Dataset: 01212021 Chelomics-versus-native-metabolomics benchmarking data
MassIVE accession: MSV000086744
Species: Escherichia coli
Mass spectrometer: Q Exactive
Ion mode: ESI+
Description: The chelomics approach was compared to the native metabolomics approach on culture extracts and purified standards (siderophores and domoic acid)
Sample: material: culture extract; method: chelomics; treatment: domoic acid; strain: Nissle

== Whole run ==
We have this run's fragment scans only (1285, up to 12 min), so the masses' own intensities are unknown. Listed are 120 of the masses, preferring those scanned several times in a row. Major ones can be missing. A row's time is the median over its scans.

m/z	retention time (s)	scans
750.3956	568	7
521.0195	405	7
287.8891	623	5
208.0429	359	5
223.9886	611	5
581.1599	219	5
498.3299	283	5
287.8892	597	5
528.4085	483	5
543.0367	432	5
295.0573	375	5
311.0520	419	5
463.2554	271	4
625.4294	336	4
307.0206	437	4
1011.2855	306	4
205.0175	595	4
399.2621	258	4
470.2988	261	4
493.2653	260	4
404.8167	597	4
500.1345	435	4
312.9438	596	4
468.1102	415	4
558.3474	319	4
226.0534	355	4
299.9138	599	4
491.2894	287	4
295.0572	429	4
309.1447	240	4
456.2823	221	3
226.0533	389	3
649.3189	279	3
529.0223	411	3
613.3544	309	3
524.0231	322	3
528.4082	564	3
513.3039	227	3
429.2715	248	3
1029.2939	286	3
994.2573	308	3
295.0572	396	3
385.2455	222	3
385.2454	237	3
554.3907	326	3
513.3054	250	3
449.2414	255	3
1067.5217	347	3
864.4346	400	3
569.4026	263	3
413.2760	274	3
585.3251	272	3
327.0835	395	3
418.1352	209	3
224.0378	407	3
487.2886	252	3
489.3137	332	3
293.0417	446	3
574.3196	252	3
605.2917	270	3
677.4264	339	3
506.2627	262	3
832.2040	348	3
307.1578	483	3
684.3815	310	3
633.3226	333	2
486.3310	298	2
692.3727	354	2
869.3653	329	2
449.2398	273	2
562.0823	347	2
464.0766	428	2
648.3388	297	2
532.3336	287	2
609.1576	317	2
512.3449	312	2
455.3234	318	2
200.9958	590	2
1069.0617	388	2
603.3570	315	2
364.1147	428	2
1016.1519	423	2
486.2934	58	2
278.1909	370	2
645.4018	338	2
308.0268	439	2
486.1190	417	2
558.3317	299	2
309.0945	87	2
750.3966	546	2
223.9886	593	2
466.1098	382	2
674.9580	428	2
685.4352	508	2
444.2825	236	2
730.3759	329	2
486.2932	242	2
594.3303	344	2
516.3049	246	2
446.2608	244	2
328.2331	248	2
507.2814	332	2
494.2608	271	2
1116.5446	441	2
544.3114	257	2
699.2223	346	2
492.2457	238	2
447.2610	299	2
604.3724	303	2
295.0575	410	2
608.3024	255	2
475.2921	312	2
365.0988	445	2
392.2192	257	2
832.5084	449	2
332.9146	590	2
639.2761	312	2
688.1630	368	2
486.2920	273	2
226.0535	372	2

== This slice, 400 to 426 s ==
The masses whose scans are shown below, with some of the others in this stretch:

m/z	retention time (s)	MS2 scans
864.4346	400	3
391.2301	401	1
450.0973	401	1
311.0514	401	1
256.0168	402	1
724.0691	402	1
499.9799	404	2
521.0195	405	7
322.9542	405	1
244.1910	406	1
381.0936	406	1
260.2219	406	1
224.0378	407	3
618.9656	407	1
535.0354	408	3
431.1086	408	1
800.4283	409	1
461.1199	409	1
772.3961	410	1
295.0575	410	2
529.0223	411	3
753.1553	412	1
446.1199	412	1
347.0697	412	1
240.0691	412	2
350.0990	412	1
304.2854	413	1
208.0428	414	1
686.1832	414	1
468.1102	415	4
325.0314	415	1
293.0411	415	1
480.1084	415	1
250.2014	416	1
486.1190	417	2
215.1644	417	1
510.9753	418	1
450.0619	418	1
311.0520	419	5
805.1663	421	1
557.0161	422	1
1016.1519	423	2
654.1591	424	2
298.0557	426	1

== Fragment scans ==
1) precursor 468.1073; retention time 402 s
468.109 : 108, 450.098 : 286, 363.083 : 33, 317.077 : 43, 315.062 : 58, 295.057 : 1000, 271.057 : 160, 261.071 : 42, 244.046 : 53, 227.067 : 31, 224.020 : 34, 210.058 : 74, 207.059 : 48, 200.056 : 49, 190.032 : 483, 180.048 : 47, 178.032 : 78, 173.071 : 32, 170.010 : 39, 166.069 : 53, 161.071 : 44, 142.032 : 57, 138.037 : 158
C20H26N3O4S3+; most likely C20H25N3O4S3 as [M+H]+. No structure assigned. Confidence 0.96. Class: Carboxylic acids and derivatives.
Peak assignments:
- 468.109: precursor
- 450.098: C20H24N3O3S3+ loss of H2O
- 317.077: C16H17N2OS2+
- 315.062: C16H15N2OS2+
- 295.057: C13H15N2O2S2+
- 244.046: C10H14NO2S2+
- 210.058: C10H12NO2S+
- 207.059: C10H11N2OS+
- 200.056: C9H14NS2+
- 190.032: C10H8NOS+
- 180.048: C9H10NOS+
- 178.032: C9H8NOS+
- 166.069: C9H12NS+
- 161.071: C9H9N2O+
- 142.032: C6H8NOS+
- 138.037: C7H8NS+

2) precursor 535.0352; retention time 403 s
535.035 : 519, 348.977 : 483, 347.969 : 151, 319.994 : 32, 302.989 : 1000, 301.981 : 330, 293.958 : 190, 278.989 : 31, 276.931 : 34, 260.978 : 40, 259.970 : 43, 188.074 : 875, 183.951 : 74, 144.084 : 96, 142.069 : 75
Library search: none. Formula candidates: C14H19N2O18S+, score 0.25.

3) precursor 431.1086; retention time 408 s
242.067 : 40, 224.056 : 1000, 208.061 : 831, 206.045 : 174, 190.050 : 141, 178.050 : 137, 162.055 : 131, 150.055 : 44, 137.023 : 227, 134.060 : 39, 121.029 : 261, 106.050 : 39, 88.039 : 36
C20H19N2O9+; most likely C20H18N2O9 as [M+H]+. No structure assigned. Confidence 0.87.
Peak assignments:
- 224.056: C10H10NO5+
- 208.061: C10H10NO4+
- 206.045: C10H8NO4+
- 190.050: C10H8NO3+
- 178.050: C9H8NO3+
- 162.055: C9H8NO2+
- 150.055: C8H8NO2+
- 137.023: C7H5O3+
- 121.029: C7H5O2+

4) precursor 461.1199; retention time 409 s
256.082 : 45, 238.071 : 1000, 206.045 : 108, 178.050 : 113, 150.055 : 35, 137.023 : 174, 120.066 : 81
C21H21N2O10+; most likely C21H20N2O10 as [M+H]+. No structure assigned. Confidence 0.98. Class: Benzene and substituted derivatives.
Peak assignments:
- 256.082: C11H14NO6+
- 238.071: C11H12NO5+
- 206.045: C10H8NO4+
- 178.050: C9H8NO3+
- 137.023: C7H5O3+
- 120.066: C4H10NO3+
Chance of each structure for C21H20N2O10 [M+H]+:
- C=C(NC(=O)c1cccc(O)c1O)C(=O)OCC(NC(=O)c1cccc(O)c1O)C(=O)OC: 46%
- O=C1CC(NC(=O)c2cccc(O)c2O)COC(=O)C(NC(=O)c2cccc(O)c2O)CO1 (in silico): 3%
- something else: 51%

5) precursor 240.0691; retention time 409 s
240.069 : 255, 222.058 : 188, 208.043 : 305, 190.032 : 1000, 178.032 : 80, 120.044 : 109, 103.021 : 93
C11H14NO3S+; most likely C11H13NO3S as [M+H]+. No structure assigned. Confidence 0.97.
Peak assignments:
- 240.069: precursor
- 222.058: C11H12NO2S+ loss of H2O
- 208.043: C10H10NO2S+ loss of CH4O
- 190.032: C10H8NOS+
- 178.032: C9H8NOS+ loss of C2H6O2
- 120.044: C7H6NO+
- 103.021: C4H7OS+
Chance of each structure for C11H13NO3S [M+H]+:
- COC(O)C1CSC(c2ccccc2O)=N1 (in silico): 9%
- COCC1(O)CSC(c2ccccc2O)=N1 (in silico): 4%
- COC1(CO)CSC(c2ccccc2O)=N1 (in silico): 3%
- COC1SC(c2ccccc2O)=NC1CO (in silico): 3%
- something else: 81%

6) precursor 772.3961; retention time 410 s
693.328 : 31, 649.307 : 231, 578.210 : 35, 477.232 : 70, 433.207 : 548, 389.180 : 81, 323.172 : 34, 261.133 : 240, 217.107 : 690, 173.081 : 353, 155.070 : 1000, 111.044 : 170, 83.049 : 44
C34H62NO18+; most likely C34H58O18 as [M+NH4]+. No structure assigned. Confidence 0.90.
Peak assignments:
- 477.232: C22H37O11+
- 433.207: C20H33O10+
- 389.180: C18H29O9+
- 261.133: C12H21O6+
- 217.107: C10H17O5+
- 173.081: C8H13O4+
- 155.070: C8H11O3+
- 111.044: C6H7O2+
- 83.049: C5H7O+

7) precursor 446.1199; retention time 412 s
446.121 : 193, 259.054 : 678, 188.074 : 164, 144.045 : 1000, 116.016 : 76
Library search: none. Formula candidates: C21H24N3O4S2+, score 0.45.

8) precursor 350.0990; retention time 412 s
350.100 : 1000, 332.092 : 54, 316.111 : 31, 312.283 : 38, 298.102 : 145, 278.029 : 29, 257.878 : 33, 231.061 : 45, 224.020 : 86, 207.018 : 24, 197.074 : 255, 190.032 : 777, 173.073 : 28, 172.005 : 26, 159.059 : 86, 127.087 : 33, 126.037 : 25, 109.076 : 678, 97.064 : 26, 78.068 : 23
Best ion formula, uncertain: C16H20N3O2S2+. Confidence 0.50.
Peak assignments:
- 350.100: precursor
- 316.111: C16H18N3O2S+ loss of H2S
- 298.102: C16H16N3OS+
- 231.061: C9H15N2OS2+
- 224.020: C10H10NOS2+
- 197.074: C9H13N2OS+
- 190.032: C10H8NOS+
- 159.059: C6H11N2OS+
- 127.087: C6H11N2O+
- 109.076: C6H9N2+

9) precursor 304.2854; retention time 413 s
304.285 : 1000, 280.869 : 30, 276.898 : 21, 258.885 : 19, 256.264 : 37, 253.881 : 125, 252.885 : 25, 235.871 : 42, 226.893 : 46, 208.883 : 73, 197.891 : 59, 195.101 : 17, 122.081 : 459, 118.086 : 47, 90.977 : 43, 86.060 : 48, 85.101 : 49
Best ion formula, uncertain: C17H38NO3+. Confidence 0.64.
Peak assignments:
- 304.285: precursor
- 256.264: C16H34NO+ loss of CH4O2
- 122.081: C4H12NO3+
- 118.086: C5H12NO2+
- 86.060: C4H8NO+
- 85.101: C6H13+

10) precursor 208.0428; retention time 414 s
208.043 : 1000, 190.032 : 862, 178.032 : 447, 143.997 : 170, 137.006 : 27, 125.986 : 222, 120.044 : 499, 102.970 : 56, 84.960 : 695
C10H10NO2S+; most likely C10H9NO2S as [M+H]+. No structure assigned. Confidence 0.85.
Peak assignments:
- 208.043: precursor
- 190.032: C10H8NOS+ loss of H2O
- 178.032: C9H8NOS+ loss of CH2O
- 120.044: C7H6NO+ loss of C3H4OS

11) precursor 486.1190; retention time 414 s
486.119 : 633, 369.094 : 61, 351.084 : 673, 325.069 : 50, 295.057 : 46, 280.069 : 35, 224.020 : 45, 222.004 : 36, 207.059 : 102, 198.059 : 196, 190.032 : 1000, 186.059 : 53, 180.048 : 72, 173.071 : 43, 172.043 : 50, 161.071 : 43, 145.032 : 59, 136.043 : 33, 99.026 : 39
Best ion formula, uncertain: C20H28N3O5S3+. Confidence 0.69.
Peak assignments:
- 486.119: precursor
- 369.094: C16H21N2O4S2+
- 351.084: C16H19N2O3S2+
- 325.069: C14H17N2O3S2+
- 295.057: C13H15N2O2S2+
- 224.020: C10H10NOS2+
- 207.059: C10H11N2OS+
- 198.059: C9H12NO2S+
- 190.032: C10H8NOS+
- 186.059: C8H12NO2S+
- 180.048: C9H10NOS+
- 173.071: C10H9N2O+
- 172.043: C7H10NO2S+
- 161.071: C9H9N2O+
- 145.032: C6H9O2S+
Chance of each structure for C20H27N3O5S3 [M+H]+:
- CSCC(NC(=O)C(C)C(O)C1CSC(C2CSC(c3ccccc3O)=N2)N1)C(=O)O (in silico): 9%
- CC(C(=O)NC(CCS)C(=O)O)C(O)C1CSC(C2CSC(c3ccccc3O)=N2)N1 (in silico): 8%
- something else: 83%

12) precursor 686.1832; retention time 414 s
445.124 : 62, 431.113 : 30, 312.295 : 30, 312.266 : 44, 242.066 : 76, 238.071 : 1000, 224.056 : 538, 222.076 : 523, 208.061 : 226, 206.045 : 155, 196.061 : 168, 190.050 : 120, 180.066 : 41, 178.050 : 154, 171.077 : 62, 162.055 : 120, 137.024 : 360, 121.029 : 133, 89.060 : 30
Best ion formula, uncertain: C31H32N3O15+. Confidence 0.67.
Peak assignments:
- 445.124: C21H21N2O9+
- 242.066: C10H12NO6+
- 238.071: C11H12NO5+
- 224.056: C10H10NO5+
- 222.076: C11H12NO4+
- 208.061: C10H10NO4+
- 206.045: C10H8NO4+
- 196.061: C9H10NO4+
- 190.050: C10H8NO3+
- 180.066: C9H10NO3+
- 178.050: C9H8NO3+
- 171.077: C7H11N2O3+
- 162.055: C9H8NO2+
- 137.024: C7H5O3+
- 121.029: C7H5O2+
Chance of each structure:
- Cc1cc(O)c(O)c(C(=O)NC2COC(=O)C(NC(=O)c3cccc(O)c3O)COC(=O)C(NC(O)c3cccc(O)c3O)COC2=O)c1 as [M+H]+: 18%
- O=C(O)c1ccc(C(=O)NCCCCN(CCCNC(=O)c2ccc(C(=O)O)c(O)c2O)C(=O)c2ccc(C(=O)O)c(O)c2O)c(O)c1O as [M+H]+: 13%
- O=C(CC1COC(=O)C(NC(=O)c2cccc(O)c2O)COC(=O)C(NC(=O)c2cccc(O)c2O)COC1=O)c1cccc(O)c1O as [M+NH4]+: 5%
- something else: 64%

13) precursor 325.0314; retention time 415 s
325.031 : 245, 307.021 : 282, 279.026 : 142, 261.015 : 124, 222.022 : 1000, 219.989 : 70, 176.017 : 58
C13H13N2O4S2+; most likely C13H12N2O4S2 as [M+H]+. No structure assigned. Confidence 1.00.
Peak assignments:
- 325.031: precursor
- 307.021: C13H11N2O3S2+ loss of H2O
- 279.026: C12H11N2O2S2+ loss of CH2O2
- 261.015: C12H9N2OS2+ loss of CH2O2 + H2O
- 222.022: C10H8NO3S+
- 219.989: C10H6NOS2+
- 176.017: C9H6NOS+
Chance of each structure for C13H12N2O4S2 [M+H]+:
- O=C(NC(CS)C(=O)O)c1csc(-c2ccccc2O)n1 (in silico): 18%
- something else: 82%

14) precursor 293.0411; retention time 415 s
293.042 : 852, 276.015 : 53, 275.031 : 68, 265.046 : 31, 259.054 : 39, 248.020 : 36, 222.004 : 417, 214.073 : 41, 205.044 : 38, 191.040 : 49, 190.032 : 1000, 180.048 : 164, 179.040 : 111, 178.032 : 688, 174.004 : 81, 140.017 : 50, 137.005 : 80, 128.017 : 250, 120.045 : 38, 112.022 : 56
C13H13N2O2S2+; most likely C13H12N2O2S2 as [M+H]+. No structure assigned. Confidence 0.86.
Peak assignments:
- 293.042: precursor
- 276.015: C13H10NO2S2+ loss of NH3
- 275.031: C13H11N2OS2+ loss of H2O
- 222.004: C10H8NOS2+ loss of C3H5NO
- 190.032: C10H8NOS+
- 180.048: C9H10NOS+
- 179.040: C9H9NOS+•
- 178.032: C9H8NOS+
- 174.004: C6H8NOS2+
- 140.017: C6H6NOS+
- 137.005: C7H5OS+
- 128.017: C5H6NOS+
- 112.022: C5H6NS+
Chance of each structure for C13H12N2O2S2 [M+H]+:
- O=CC1=CSC(C2CSC(c3ccccc3O)=N2)N1 (in silico): 15%
- something else: 85%

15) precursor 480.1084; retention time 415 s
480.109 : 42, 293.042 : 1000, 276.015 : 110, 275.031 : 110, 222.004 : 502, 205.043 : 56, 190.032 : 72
C21H26N3O4S3+; most likely C21H25N3O4S3 as [M+H]+. No structure assigned. Confidence 0.96. Class: Carboxylic acids and derivatives.
Peak assignments:
- 480.109: precursor
- 293.042: C13H13N2O2S2+
- 275.031: C13H11N2OS2+
- 222.004: C10H8NOS2+
- 205.043: C10H9N2OS+
- 190.032: C10H8NOS+

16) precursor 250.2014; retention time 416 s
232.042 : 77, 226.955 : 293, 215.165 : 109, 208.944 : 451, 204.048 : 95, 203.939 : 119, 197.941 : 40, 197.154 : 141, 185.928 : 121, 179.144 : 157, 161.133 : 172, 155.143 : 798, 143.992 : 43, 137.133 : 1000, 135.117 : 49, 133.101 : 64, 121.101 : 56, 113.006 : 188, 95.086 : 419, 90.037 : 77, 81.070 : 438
Best ion formula, uncertain: C12H28NO4+. Confidence 0.80.
Peak assignments:
- 215.165: C12H23O3+ loss of H2O + NH3
- 197.154: C12H21O2+ loss of 2 H2O + NH3
- 179.144: C12H19O+
- 161.133: C12H17+
- 155.143: C10H19O+
- 137.133: C10H17+
- 135.117: C10H15+
- 133.101: C10H13+
- 121.101: C9H13+
- 95.086: C7H11+
- 81.070: C6H9+

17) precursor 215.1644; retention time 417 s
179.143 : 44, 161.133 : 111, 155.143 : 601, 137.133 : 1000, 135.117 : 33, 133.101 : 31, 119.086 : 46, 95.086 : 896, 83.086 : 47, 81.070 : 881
C12H23O3+; most likely C12H22O3 as [M+H]+. No structure assigned. Confidence 0.96.
Peak assignments:
- 179.143: C12H19O+ loss of 2 H2O
- 161.133: C12H17+ loss of 3 H2O
- 155.143: C10H19O+ loss of C2H4O2
- 137.133: C10H17+ loss of C2H6O3
- 119.086: C9H11+
- 95.086: C7H11+
- 83.086: C6H11+
- 81.070: C6H9+

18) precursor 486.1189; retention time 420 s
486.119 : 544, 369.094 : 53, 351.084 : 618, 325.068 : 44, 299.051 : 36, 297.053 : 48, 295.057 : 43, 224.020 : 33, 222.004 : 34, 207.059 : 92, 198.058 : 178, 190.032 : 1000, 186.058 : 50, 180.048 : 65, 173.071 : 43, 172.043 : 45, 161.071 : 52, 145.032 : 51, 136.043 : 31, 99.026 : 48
Best ion formula, uncertain: C20H28N3O5S3+. Confidence 0.69.
Peak assignments:
- 486.119: precursor
- 369.094: C16H21N2O4S2+
- 351.084: C16H19N2O3S2+
- 325.068: C14H17N2O3S2+
- 295.057: C13H15N2O2S2+
- 207.059: C10H11N2OS+
- 198.058: C9H12NO2S+
- 190.032: C10H8NOS+
- 186.058: C8H12NO2S+
- 180.048: C9H10NOS+
- 173.071: C10H9N2O+
- 172.043: C7H10NO2S+
- 161.071: C9H9N2O+
- 145.032: C6H9O2S+
- 99.026: C5H7S+
Chance of each structure for C20H27N3O5S3 [M+H]+:
- CSCC(NC(=O)C(C)C(O)C1CSC(C2CSC(c3ccccc3O)=N2)N1)C(=O)O (in silico): 9%
- CC(C(=O)NC(CCS)C(=O)O)C(O)C1CSC(C2CSC(c3ccccc3O)=N2)N1 (in silico): 8%
- something else: 83%

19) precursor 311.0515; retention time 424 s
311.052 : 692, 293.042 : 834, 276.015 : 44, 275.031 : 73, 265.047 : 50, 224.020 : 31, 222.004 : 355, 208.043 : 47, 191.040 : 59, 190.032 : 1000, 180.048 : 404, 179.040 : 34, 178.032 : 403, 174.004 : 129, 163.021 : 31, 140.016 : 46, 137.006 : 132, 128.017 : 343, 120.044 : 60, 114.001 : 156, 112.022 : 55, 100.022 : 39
Tentatively O=C(O)C1CSC(C2CSC(c3ccccc3O)=N2)N1 (C13H14N2O3S2, [M+H]+). Confidence 0.69.
Peak assignments:
- 311.052: precursor
- 293.042: C13H13N2O2S2+ loss of H2O
- 276.015: C13H10NO2S2+ loss of H2O + NH3
- 275.031: C13H11N2OS2+ loss of 2 H2O
- 265.047: C12H13N2OS2+ loss of CH2O2
- 222.004: C10H8NOS2+ loss of C3H7NO2
- 208.043: C10H10NO2S+
- 190.032: C10H8NOS+
- 180.048: C9H10NOS+
- 178.032: C9H8NOS+
- 174.004: C6H8NOS2+
- 140.016: C6H6NOS+
- 137.006: C7H5OS+
- 128.017: C5H6NOS+
- 120.044: C7H6NO+
- 114.001: C4H4NOS+
- 112.022: C5H6NS+
Chance of each structure for C13H14N2O3S2 [M+H]+:
- O=C(O)C1CSC(C2CSC(c3ccccc3O)=N2)N1: 69%
- something else: 31%

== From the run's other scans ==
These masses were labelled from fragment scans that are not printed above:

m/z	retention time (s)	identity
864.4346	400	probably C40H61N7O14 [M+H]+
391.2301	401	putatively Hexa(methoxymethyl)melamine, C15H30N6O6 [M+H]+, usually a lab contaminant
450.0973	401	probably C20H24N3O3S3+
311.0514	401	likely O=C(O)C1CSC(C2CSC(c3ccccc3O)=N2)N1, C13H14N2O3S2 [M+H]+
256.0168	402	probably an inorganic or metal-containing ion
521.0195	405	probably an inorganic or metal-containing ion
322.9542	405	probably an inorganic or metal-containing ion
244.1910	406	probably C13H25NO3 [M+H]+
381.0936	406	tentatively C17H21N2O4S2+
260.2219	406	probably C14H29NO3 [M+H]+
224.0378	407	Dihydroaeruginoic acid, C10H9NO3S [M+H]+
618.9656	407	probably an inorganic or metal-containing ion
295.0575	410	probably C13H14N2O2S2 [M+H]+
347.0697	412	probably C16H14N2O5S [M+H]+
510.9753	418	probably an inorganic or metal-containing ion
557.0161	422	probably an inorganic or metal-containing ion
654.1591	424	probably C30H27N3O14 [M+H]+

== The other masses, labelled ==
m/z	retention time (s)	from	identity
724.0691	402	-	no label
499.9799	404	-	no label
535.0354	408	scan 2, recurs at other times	no label (perhaps background, or a peak's tail)
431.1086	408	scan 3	probably C20H18N2O9 [M+H]+
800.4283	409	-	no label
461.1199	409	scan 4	probably C21H20N2O10 [M+H]+
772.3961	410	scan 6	probably C34H58O18 [M+NH4]+
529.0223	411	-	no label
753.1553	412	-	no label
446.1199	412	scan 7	no label
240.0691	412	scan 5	probably C11H13NO3S [M+H]+
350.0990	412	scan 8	tentatively C16H20N3O2S2+
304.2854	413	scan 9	tentatively C17H38NO3+
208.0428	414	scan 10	probably C10H9NO2S [M+H]+
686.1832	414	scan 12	tentatively C31H32N3O15+
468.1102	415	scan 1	probably C20H25N3O4S3 [M+H]+
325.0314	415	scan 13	probably C13H12N2O4S2 [M+H]+
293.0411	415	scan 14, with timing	probably [M+H-H2O]+ of the molecule that gives 311.0520 (tentatively O=C(O)C1CSC(C2CSC(c3ccccc3O)=N2)N1)
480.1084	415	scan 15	probably C21H25N3O4S3 [M+H]+
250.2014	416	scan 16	tentatively C12H28NO4+
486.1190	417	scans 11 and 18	tentatively C20H28N3O5S3+
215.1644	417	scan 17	probably C12H22O3 [M+H]+
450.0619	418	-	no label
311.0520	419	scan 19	tentatively O=C(O)C1CSC(C2CSC(c3ccccc3O)=N2)N1, C13H14N2O3S2 [M+H]+
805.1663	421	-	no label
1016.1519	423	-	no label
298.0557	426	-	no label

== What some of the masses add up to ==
- At 419 s, 2 masses probably come from one molecule, tentatively O=C(O)C1CSC(C2CSC(c3ccccc3O)=N2)N1 (C13H14N2O3S2): 311.0520 [M+H]+ and 293.0411 [M+H-H2O]+.